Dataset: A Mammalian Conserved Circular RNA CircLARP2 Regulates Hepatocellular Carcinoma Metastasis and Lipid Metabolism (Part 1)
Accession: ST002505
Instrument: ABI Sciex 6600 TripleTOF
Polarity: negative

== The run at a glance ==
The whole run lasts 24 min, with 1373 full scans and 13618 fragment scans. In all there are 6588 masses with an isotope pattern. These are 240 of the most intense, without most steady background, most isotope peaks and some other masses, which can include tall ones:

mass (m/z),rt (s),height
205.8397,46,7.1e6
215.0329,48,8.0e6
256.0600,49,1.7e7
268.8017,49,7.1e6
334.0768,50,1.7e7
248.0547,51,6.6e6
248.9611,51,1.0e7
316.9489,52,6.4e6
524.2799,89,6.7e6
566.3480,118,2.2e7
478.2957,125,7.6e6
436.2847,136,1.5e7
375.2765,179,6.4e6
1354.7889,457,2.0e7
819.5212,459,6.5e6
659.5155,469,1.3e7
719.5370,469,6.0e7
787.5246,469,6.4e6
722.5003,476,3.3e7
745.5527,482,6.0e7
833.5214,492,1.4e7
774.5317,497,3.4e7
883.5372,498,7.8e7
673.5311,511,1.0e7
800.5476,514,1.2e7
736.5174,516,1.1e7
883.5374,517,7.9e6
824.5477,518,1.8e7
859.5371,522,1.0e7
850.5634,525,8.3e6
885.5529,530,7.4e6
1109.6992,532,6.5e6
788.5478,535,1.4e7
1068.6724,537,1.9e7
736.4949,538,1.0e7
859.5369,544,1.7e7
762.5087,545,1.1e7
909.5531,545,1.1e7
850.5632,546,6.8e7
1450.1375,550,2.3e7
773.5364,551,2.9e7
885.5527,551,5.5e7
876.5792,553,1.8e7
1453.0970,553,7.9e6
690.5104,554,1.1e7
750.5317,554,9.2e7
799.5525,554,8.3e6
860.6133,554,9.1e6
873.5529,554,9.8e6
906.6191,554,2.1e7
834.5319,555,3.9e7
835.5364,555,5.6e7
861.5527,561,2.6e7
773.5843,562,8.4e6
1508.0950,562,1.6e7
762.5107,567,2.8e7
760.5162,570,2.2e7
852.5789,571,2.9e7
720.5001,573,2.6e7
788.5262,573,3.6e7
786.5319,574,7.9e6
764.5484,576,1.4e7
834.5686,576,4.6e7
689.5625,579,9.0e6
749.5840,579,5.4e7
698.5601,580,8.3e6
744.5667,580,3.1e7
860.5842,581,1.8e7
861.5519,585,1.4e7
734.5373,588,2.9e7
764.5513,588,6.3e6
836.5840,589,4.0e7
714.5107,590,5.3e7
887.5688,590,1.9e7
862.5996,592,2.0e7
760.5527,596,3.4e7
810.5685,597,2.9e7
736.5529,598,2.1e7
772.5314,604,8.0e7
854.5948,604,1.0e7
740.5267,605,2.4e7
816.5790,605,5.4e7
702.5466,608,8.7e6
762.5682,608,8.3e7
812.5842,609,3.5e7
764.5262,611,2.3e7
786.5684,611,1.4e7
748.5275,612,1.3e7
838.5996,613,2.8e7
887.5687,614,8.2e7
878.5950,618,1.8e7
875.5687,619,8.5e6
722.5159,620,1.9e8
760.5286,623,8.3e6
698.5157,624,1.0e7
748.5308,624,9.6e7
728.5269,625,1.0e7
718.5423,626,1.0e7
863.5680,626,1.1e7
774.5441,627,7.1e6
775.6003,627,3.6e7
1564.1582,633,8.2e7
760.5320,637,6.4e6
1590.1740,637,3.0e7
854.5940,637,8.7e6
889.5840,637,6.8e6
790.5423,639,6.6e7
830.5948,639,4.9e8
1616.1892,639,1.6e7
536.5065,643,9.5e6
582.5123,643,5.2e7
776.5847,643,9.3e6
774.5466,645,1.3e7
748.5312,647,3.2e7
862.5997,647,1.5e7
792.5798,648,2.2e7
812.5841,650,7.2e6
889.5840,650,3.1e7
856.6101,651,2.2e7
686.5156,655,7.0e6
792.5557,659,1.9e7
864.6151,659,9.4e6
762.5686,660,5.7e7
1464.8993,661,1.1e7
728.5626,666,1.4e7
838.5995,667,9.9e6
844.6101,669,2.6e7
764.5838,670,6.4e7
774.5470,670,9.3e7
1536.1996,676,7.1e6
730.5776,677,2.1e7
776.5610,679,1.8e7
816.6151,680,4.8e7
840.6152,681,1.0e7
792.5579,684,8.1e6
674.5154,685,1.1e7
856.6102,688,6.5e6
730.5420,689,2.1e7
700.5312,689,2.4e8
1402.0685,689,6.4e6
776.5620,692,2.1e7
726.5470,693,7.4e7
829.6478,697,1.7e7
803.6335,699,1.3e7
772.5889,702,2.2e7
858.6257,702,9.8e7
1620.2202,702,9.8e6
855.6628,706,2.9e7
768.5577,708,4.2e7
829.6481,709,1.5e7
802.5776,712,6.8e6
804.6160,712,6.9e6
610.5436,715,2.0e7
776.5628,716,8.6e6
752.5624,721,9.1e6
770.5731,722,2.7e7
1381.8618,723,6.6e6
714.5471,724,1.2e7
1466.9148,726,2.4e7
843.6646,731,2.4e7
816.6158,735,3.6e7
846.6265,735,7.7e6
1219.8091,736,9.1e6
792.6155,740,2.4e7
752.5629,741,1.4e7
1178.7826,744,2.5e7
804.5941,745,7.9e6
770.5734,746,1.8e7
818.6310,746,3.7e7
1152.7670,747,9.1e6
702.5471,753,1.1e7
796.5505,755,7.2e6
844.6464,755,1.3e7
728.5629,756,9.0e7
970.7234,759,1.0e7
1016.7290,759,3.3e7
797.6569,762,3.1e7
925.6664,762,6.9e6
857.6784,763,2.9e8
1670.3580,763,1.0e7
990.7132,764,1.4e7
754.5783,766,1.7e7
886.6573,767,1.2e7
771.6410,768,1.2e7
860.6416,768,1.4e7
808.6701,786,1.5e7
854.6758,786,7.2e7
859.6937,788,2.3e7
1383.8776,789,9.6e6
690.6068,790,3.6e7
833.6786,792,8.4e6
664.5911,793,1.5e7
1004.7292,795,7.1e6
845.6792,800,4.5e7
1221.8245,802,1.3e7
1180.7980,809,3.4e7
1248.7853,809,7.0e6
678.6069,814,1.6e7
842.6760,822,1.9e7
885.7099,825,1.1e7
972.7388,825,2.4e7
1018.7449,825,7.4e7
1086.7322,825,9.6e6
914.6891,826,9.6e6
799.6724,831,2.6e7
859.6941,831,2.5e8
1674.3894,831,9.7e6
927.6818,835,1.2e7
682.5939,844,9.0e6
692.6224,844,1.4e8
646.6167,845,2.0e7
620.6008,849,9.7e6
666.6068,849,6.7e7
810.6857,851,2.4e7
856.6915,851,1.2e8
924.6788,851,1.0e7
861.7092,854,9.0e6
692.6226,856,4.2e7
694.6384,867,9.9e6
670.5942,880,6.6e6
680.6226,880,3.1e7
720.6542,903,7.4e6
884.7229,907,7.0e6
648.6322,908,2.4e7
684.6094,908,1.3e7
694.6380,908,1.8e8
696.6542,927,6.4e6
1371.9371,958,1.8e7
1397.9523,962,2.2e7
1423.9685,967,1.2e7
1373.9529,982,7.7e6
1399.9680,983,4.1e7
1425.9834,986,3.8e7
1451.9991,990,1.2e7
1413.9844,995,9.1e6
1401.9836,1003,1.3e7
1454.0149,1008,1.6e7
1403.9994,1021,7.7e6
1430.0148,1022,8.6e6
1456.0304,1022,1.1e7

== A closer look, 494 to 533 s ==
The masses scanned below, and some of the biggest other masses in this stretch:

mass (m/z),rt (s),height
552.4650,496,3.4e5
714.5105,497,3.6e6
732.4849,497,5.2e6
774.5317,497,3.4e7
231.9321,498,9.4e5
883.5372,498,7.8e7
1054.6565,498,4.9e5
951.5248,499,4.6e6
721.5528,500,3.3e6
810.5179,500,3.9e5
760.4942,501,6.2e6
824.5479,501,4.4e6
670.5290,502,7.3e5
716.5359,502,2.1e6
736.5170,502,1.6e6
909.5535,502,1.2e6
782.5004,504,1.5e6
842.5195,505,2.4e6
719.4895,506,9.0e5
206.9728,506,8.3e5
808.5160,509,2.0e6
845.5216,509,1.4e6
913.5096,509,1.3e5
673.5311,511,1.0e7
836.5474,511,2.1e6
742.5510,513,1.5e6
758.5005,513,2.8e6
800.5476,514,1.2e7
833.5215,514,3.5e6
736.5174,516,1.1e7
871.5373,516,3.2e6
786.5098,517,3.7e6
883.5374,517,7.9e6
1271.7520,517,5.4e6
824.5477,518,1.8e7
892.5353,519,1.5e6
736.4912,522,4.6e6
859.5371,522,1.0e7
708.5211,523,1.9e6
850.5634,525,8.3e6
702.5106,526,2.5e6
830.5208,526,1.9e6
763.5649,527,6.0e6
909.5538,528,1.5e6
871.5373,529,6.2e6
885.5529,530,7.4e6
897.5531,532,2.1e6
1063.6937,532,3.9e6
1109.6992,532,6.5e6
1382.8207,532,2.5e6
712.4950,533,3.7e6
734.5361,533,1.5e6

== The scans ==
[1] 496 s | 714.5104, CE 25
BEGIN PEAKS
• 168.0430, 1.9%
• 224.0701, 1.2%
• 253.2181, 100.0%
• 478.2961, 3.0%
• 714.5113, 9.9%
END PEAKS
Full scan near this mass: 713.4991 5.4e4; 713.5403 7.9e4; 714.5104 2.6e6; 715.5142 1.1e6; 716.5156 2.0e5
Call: C39H73NO8P-; most likely C39H74NO8P as [M-H]-. No structure assigned. Estimated probability 0.99. Class: Glycerophospholipids.
Ranked candidates for C39H74NO8P [M-H]-:
CCCCCCC=CCCCCCCCC(=O)OCC(COP(=O)(O)OCCN(C)C)OC(=O)CCCCCCCC=CCCCCCC, p=22%
other, p=78%
Peak assignments:
714.5113: C39H73NO8P- (precursor)
253.2181: C16H29O2-

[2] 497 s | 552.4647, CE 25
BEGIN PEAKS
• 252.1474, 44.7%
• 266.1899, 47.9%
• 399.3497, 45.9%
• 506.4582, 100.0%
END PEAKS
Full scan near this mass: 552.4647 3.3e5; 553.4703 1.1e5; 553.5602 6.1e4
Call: Ion formula probably C33H62NO5-. Estimated probability 0.81.
Peak assignments:
506.4582: C32H60NO3- (CH2O2 lost)
399.3497: C24H47O4- (C9H15NO lost)
266.1899: C16H26O3-•

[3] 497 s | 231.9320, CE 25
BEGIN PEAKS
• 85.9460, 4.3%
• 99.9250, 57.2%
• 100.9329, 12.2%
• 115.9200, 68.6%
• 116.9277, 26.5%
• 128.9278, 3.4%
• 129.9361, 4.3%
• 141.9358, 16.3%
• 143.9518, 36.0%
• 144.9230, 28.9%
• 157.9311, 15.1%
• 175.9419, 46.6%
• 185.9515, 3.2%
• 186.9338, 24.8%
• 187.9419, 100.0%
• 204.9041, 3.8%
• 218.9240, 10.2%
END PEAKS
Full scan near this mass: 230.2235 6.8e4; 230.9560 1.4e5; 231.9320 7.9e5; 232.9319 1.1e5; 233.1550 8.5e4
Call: Likely inorganic or metal-containing ion. Estimated probability 0.80.

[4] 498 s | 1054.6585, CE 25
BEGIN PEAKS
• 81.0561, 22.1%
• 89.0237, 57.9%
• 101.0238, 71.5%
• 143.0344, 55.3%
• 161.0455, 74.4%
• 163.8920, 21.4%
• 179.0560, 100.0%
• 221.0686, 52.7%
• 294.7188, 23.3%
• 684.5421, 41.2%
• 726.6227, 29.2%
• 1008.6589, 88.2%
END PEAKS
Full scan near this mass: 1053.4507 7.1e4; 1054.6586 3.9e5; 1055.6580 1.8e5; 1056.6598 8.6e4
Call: Ion formula C52H96NO20-; adduct and structure open. Estimated probability 0.97.
Peak assignments:
684.5421: C39H74NO8-
179.0560: C6H11O6-
161.0455: C6H9O5-
143.0344: C6H7O4-
101.0238: C4H5O3-
89.0237: C3H5O3-

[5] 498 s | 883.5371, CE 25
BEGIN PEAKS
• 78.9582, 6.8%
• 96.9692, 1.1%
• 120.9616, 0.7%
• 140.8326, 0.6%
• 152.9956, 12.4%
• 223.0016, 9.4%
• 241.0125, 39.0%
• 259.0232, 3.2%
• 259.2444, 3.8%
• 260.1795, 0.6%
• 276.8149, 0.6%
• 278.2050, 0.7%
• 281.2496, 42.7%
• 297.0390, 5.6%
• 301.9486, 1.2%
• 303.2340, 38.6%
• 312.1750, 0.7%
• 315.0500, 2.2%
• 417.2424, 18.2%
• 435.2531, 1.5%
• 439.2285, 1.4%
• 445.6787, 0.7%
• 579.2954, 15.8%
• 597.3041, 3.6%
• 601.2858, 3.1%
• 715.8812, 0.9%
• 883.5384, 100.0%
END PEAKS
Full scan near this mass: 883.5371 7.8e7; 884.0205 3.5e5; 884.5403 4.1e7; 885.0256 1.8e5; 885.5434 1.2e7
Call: phosphatidylinositol; PI 18:1_20:4; C47H81O13P; [M-H]-.
Peak assignments:
883.5384: C47H80O13P- (precursor)
579.2954: C27H48O11P-
417.2424: C21H38O6P-
315.0500: C9H16O10P-
303.2340: C20H31O2-
297.0390: C9H14O9P-
281.2496: C18H33O2-
259.2444: C19H31-
259.0232: C6H12O9P-
241.0125: C6H10O8P-
223.0016: C6H8O7P-
152.9956: C3H6O5P-

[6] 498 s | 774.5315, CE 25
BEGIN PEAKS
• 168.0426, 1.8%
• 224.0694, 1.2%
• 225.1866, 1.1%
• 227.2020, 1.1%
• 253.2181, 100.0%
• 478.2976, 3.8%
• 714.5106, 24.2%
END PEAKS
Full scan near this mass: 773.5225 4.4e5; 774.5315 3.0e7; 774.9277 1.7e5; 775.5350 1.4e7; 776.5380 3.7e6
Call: Level 3: PC 16:1_16:1 | C40H76NO8P | [M+HCOO]-.
Peak assignments:
714.5106: C39H73NO8P- (C2H4O2 lost)
253.2181: C16H29O2-

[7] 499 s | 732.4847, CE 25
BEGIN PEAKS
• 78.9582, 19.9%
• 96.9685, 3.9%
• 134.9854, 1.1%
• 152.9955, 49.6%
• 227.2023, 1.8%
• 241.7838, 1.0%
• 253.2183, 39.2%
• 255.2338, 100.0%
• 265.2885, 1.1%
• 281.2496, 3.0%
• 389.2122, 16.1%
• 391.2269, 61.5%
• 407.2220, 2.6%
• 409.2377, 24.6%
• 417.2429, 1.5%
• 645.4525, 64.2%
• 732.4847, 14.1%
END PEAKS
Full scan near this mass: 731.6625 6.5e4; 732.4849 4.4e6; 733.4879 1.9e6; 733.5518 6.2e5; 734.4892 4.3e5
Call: phosphatidylserine; PS 16:0_16:1; C38H72NO10P; [M-H]-.
Peak assignments:
732.4847: C38H71NO10P- (precursor)
645.4525: C35H66O8P- (C3H5NO2 lost)
409.2377: C19H38O7P-
391.2269: C19H36O6P-
389.2122: C19H34O6P-
255.2338: C16H31O2-
253.2183: C16H29O2-
152.9955: C3H6O5P-

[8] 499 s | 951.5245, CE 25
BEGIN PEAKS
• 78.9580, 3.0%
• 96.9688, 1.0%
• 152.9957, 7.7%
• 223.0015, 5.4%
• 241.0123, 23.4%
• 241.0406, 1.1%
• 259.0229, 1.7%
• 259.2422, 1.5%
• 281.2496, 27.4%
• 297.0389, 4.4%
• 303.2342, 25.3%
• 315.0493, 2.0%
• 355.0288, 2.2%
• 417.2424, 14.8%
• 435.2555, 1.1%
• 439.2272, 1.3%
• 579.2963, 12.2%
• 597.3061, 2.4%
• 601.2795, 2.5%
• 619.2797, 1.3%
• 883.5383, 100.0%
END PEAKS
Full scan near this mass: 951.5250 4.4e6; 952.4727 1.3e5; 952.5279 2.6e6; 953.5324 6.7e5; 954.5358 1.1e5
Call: Elutes with scan 5, and the two masses fit one molecule, C47H81O13P, as [M-H]- there and [M-H+HCOONa]- here. [M-H+HCOONa]- of PI 38:5, C47H81O13P. Another ion of the same compound would help confirm this. Estimated probability 0.92.
Peak assignments:
883.5383: C47H80O13P- (CHNaO2 lost)
303.2342: C20H31O2-
281.2496: C18H33O2-

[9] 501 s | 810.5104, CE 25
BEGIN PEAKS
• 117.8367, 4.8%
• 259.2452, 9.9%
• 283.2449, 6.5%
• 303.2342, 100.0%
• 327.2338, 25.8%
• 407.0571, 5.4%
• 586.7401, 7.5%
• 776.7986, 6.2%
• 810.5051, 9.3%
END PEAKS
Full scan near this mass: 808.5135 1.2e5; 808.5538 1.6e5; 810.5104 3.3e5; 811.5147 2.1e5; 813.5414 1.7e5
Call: C47H73NO8P-; most likely C47H74NO8P as [M-H]-. No structure assigned. Estimated probability 0.95.
Peak assignments:
810.5051: C47H73NO8P- (precursor)
327.2338: C22H31O2-
303.2342: C20H31O2-
283.2449: C21H31-

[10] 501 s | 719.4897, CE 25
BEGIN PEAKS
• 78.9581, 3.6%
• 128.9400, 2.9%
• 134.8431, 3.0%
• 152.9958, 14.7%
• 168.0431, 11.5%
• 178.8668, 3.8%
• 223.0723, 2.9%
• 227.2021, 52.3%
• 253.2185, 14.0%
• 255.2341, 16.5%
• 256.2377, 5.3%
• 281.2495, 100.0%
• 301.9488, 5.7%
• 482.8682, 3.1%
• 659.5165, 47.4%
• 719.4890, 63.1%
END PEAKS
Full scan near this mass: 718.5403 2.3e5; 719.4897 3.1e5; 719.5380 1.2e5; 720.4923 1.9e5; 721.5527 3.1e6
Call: PG 14:0_18:1, C38H73O10P, [M-H]-; phosphatidylglycerol (or its isomer BMP) by its class-specific fragments.
Peak assignments:
719.4890: C38H72O10P- (precursor)
281.2495: C18H33O2-
255.2341: C16H31O2-
253.2185: C16H29O2-
227.2021: C14H27O2-
168.0431: C8H8O4-•
152.9958: C3H6O5P-

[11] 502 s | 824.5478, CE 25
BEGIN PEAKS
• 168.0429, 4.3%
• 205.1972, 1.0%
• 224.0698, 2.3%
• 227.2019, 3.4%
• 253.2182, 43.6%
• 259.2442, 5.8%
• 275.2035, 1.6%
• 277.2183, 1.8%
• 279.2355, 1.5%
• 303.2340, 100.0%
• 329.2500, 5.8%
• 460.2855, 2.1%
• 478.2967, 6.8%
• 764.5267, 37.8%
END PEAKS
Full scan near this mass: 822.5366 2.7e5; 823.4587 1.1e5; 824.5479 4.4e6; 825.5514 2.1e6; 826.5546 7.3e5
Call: The fragments point to phosphatidylcholine: PC 16:1_20:4, C44H78NO8P, [M+HCOO]-.
Peak assignments:
764.5267: C43H75NO8P- (C2H4O2 lost)
478.2967: C23H45NO7P-
329.2500: C22H33O2-
303.2340: C20H31O2-
259.2442: C19H31-
253.2182: C16H29O2-
168.0429: C4H11NO4P-

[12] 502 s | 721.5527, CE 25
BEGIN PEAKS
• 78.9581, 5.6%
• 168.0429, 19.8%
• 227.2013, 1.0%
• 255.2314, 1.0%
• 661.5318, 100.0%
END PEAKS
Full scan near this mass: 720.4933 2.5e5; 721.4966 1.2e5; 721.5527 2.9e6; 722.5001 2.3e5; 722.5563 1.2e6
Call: Lipid: SM 32:0;O2 (C37H77N2O6P, [M+HCOO]-).
Peak assignments:
661.5318: C36H74N2O6P- (C2H4O2 lost)
168.0429: C4H11NO4P-

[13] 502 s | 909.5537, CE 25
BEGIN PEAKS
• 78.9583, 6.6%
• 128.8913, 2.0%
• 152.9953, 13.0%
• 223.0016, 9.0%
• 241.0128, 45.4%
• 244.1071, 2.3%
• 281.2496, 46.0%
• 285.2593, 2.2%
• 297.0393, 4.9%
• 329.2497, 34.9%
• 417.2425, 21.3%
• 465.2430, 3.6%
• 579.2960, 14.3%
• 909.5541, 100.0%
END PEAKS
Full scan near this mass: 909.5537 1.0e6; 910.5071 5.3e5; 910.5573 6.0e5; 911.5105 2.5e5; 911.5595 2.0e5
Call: [M-H]- of PI 18:1_22:5, C49H83O13P (rule-based lipid annotation).
Peak assignments:
909.5541: C49H82O13P- (precursor)
579.2960: C27H48O11P-
465.2430: C25H38O6P-
417.2425: C21H38O6P-
329.2497: C22H33O2-
297.0393: C9H14O9P-
285.2593: C21H33-
281.2496: C18H33O2-
241.0128: C6H10O8P-
223.0016: C6H8O7P-

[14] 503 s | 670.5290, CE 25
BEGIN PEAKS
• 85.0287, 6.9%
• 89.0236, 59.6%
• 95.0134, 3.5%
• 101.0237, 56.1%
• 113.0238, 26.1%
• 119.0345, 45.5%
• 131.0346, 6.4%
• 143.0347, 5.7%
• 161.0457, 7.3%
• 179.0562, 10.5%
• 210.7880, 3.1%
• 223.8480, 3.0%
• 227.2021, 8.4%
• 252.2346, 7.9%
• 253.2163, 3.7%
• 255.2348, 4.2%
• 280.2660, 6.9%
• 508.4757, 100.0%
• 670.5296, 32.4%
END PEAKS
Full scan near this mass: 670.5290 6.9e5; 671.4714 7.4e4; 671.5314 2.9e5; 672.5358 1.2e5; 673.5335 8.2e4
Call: C38H72NO8-; most likely C38H73NO8 as [M-H]-. No structure assigned. Estimated probability 0.99. Class: Sphingolipids.
Peak assignments:
670.5296: C38H72NO8- (precursor)
508.4757: C32H62NO3- (C6H10O5 lost)
280.2660: C18H34NO-
252.2346: C16H30NO-
227.2021: C14H27O2-
179.0562: C6H11O6-
161.0457: C6H9O5-
143.0347: C6H7O4-
131.0346: C5H7O4-
119.0345: C4H7O4-
113.0238: C5H5O3-

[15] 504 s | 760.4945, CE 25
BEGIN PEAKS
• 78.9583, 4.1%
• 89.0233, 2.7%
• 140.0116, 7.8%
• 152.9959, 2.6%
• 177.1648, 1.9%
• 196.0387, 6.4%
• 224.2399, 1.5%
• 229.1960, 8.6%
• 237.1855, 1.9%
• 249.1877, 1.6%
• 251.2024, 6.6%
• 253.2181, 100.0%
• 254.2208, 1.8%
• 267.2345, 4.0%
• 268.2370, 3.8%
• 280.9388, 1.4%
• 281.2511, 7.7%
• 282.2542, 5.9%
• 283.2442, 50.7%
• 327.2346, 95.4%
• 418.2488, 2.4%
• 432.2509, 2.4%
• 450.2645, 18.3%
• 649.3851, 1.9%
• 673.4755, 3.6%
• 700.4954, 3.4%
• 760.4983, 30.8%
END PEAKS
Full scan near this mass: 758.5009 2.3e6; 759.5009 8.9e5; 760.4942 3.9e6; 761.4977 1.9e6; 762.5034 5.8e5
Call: PE 16:1_22:6, C43H72NO8P, [M-H]-; phosphatidylethanolamine by its class-specific fragments.
Peak assignments:
760.4983: C43H71NO8P- (precursor)
450.2645: C21H41NO7P-
327.2346: C22H31O2-
283.2442: C21H31-
253.2181: C16H29O2-
251.2024: C16H27O2-
229.1960: C17H25-
196.0387: C5H11NO5P-
140.0116: C2H7NO4P-

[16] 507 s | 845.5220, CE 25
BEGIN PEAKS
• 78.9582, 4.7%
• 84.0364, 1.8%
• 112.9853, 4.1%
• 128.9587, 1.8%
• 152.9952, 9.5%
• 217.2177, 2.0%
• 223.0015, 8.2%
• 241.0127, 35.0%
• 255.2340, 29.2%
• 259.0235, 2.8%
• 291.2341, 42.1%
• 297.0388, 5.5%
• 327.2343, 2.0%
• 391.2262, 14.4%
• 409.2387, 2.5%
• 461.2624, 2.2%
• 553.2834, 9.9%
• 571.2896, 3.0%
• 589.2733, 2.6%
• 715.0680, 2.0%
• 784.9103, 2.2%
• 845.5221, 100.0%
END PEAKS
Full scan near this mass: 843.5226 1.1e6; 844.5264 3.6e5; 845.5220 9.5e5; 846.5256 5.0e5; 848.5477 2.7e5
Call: Level 3: PI 16:0_19:3 | C44H79O13P | [M-H]-.
Peak assignments:
845.5221: C44H78O13P- (precursor)
571.2896: C25H48O12P-
409.2387: C26H33O4-
391.2262: C19H36O6P-
327.2343: C22H31O2-
297.0388: C9H14O9P-
291.2341: C19H31O2-
259.0235: C6H12O9P-
255.2340: C16H31O2-
241.0127: C6H10O8P-
223.0015: C6H8O7P-
217.2177: C13H29O2-

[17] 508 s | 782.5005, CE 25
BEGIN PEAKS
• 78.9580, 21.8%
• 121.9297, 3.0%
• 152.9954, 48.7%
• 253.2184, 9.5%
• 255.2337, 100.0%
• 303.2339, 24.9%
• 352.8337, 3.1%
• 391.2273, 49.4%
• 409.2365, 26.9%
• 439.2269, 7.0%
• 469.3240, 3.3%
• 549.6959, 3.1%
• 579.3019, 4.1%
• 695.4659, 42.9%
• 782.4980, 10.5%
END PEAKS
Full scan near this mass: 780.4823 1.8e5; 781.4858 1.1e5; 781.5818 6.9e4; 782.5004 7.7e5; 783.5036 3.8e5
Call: The fragments point to phosphatidylserine: PS 16:0_20:4, C42H74NO10P, [M-H]-. Chain lengths come from the fragments; sn-positions and double-bond positions are open.
Peak assignments:
782.4980: C42H73NO10P- (precursor)
695.4659: C39H68O8P- (C3H5NO2 lost)
439.2269: C23H36O6P-
409.2365: C19H38O7P-
391.2273: C19H36O6P-
303.2339: C20H31O2-
255.2337: C16H31O2-
253.2184: C16H29O2-
152.9954: C3H6O5P-

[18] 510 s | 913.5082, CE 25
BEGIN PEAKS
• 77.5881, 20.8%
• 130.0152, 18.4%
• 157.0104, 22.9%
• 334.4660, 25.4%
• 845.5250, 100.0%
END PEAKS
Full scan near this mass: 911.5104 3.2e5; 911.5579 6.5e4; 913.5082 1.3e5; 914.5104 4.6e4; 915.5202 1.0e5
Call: Ion formula probably C45H79NaO15P-. Another ion of the same compound would help confirm this.

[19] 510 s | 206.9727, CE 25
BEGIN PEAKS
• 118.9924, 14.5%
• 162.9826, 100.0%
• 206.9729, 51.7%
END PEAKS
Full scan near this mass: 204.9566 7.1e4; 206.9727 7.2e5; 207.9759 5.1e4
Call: Likely inorganic or metal-containing ion. This scan alone may not settle the call. Estimated probability 0.78.

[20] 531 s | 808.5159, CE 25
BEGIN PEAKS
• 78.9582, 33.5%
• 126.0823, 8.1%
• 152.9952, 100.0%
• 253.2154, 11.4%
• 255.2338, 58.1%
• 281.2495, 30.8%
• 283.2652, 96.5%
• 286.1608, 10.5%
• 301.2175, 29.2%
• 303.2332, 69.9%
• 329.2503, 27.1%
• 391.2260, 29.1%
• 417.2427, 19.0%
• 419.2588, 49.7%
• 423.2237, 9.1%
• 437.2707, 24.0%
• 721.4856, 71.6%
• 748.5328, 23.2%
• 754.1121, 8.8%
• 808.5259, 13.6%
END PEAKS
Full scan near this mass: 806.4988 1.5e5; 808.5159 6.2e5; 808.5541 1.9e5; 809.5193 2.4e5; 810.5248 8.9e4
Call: phosphatidylserine; PS 38:5; C44H76NO10P; [M-H]-. Sum composition; the individual chains are not resolved.
Peak assignments:
437.2707: C28H37O4-
419.2588: C21H40O6P-
417.2427: C21H38O6P-
391.2260: C19H36O6P-
329.2503: C22H33O2-
303.2332: C20H31O2-
301.2175: C20H29O2-
286.1608: C21H20N-
283.2652: C18H35O2-
281.2495: C18H33O2-
255.2338: C16H31O2-

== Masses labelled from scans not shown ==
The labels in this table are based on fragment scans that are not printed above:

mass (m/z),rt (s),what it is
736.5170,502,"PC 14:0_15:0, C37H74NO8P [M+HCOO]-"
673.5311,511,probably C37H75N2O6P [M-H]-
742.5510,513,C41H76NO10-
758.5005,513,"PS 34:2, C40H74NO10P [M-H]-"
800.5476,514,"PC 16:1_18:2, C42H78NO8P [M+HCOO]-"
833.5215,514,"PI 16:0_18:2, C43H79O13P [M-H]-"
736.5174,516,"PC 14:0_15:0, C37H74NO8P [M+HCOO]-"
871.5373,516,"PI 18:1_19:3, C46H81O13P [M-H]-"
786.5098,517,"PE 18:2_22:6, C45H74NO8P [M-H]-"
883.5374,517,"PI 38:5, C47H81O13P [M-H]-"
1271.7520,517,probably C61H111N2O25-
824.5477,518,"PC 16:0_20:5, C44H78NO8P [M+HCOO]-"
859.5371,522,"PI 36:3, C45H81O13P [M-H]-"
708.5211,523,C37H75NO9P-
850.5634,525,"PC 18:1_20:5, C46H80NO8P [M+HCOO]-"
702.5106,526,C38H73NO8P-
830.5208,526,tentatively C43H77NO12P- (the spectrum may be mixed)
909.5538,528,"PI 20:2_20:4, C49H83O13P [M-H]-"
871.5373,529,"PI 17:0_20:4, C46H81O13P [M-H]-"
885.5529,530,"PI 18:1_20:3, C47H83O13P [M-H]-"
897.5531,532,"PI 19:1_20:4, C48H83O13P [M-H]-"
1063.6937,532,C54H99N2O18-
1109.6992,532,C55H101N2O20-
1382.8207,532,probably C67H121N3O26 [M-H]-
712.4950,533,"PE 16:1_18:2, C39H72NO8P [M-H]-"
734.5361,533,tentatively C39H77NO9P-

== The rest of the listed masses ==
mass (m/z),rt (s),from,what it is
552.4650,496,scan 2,tentatively C33H62NO5-
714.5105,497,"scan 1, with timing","C39H73NO8P-, probably an in-source fragment of the molecule that gives 774.5317 (PC 16:1_16:1)"
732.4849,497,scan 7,"PS 16:0_16:1, C38H72NO10P [M-H]-"
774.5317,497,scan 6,"PC 16:1_16:1, C40H76NO8P [M+HCOO]-"
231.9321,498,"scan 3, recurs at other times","probably an inorganic or metal-containing ion (perhaps background, or a peak's tail)"
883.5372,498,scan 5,"PI 18:1_20:4, C47H81O13P [M-H]-"
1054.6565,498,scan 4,C52H96NO20-
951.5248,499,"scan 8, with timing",probably [M-H+HCOONa]- of the molecule that gives 883.5372 (PI 18:1_20:4)
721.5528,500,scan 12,"SM 32:0;O2, C37H77N2O6P [M+HCOO]-"
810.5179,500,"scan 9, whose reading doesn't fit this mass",unknown
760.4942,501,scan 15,"PE 16:1_22:6, C43H72NO8P [M-H]-"
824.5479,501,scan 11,"PC 16:1_20:4, C44H78NO8P [M+HCOO]-"
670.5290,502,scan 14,probably C38H73NO8 [M-H]-
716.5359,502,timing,probably [M+HCOO]- of the molecule that gives 670.5290 (C38H73NO8)
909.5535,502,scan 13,"PI 18:1_22:5, C49H83O13P [M-H]-"
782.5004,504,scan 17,"PS 16:0_20:4, C42H74NO10P [M-H]-"
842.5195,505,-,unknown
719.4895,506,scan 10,"PG 14:0_18:1 or its isomer BMP, C38H73O10P [M-H]-"
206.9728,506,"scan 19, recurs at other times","probably an inorganic or metal-containing ion (perhaps background, or a peak's tail)"
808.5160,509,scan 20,"PS 38:5, C44H76NO10P [M-H]-"
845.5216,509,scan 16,"PI 16:0_19:3, C44H79O13P [M-H]-"
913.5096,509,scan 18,tentatively C45H79NaO15P-
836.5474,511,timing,probably [M-H+CH3COONa]- of the molecule that gives 800.5476 (PC 16:1_18:2)
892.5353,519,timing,probably [M+HCOO+HCOONa]- of the molecule that gives 824.5477 (PC 16:0_20:5)
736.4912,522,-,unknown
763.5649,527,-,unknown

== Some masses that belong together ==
- At 497 s, 2 masses probably come from one molecule, PC 16:1_16:1 (C40H76NO8P): 774.5317 [M+HCOO]- and 714.5105 fragment.
- At 498 s, 2 masses probably come from one molecule, PI 18:1_20:4 (C47H81O13P): 883.5372 [M-H]- and 951.5248 [M-H+HCOONa]-.
- At 502 s, 2 masses probably come from one molecule, C38H73NO8: 670.5290 [M-H]- and 716.5359 [M+HCOO]-.
- At 514 s, 2 masses probably come from one molecule, PC 16:1_18:2 (C42H78NO8P): 800.5476 [M+HCOO]- and 836.5474 [M-H+CH3COONa]-.
- At 518 s, 2 masses probably come from one molecule, PC 16:0_20:5 (C44H78NO8P): 824.5477 [M+HCOO]- and 892.5353 [M+HCOO+HCOONa]-.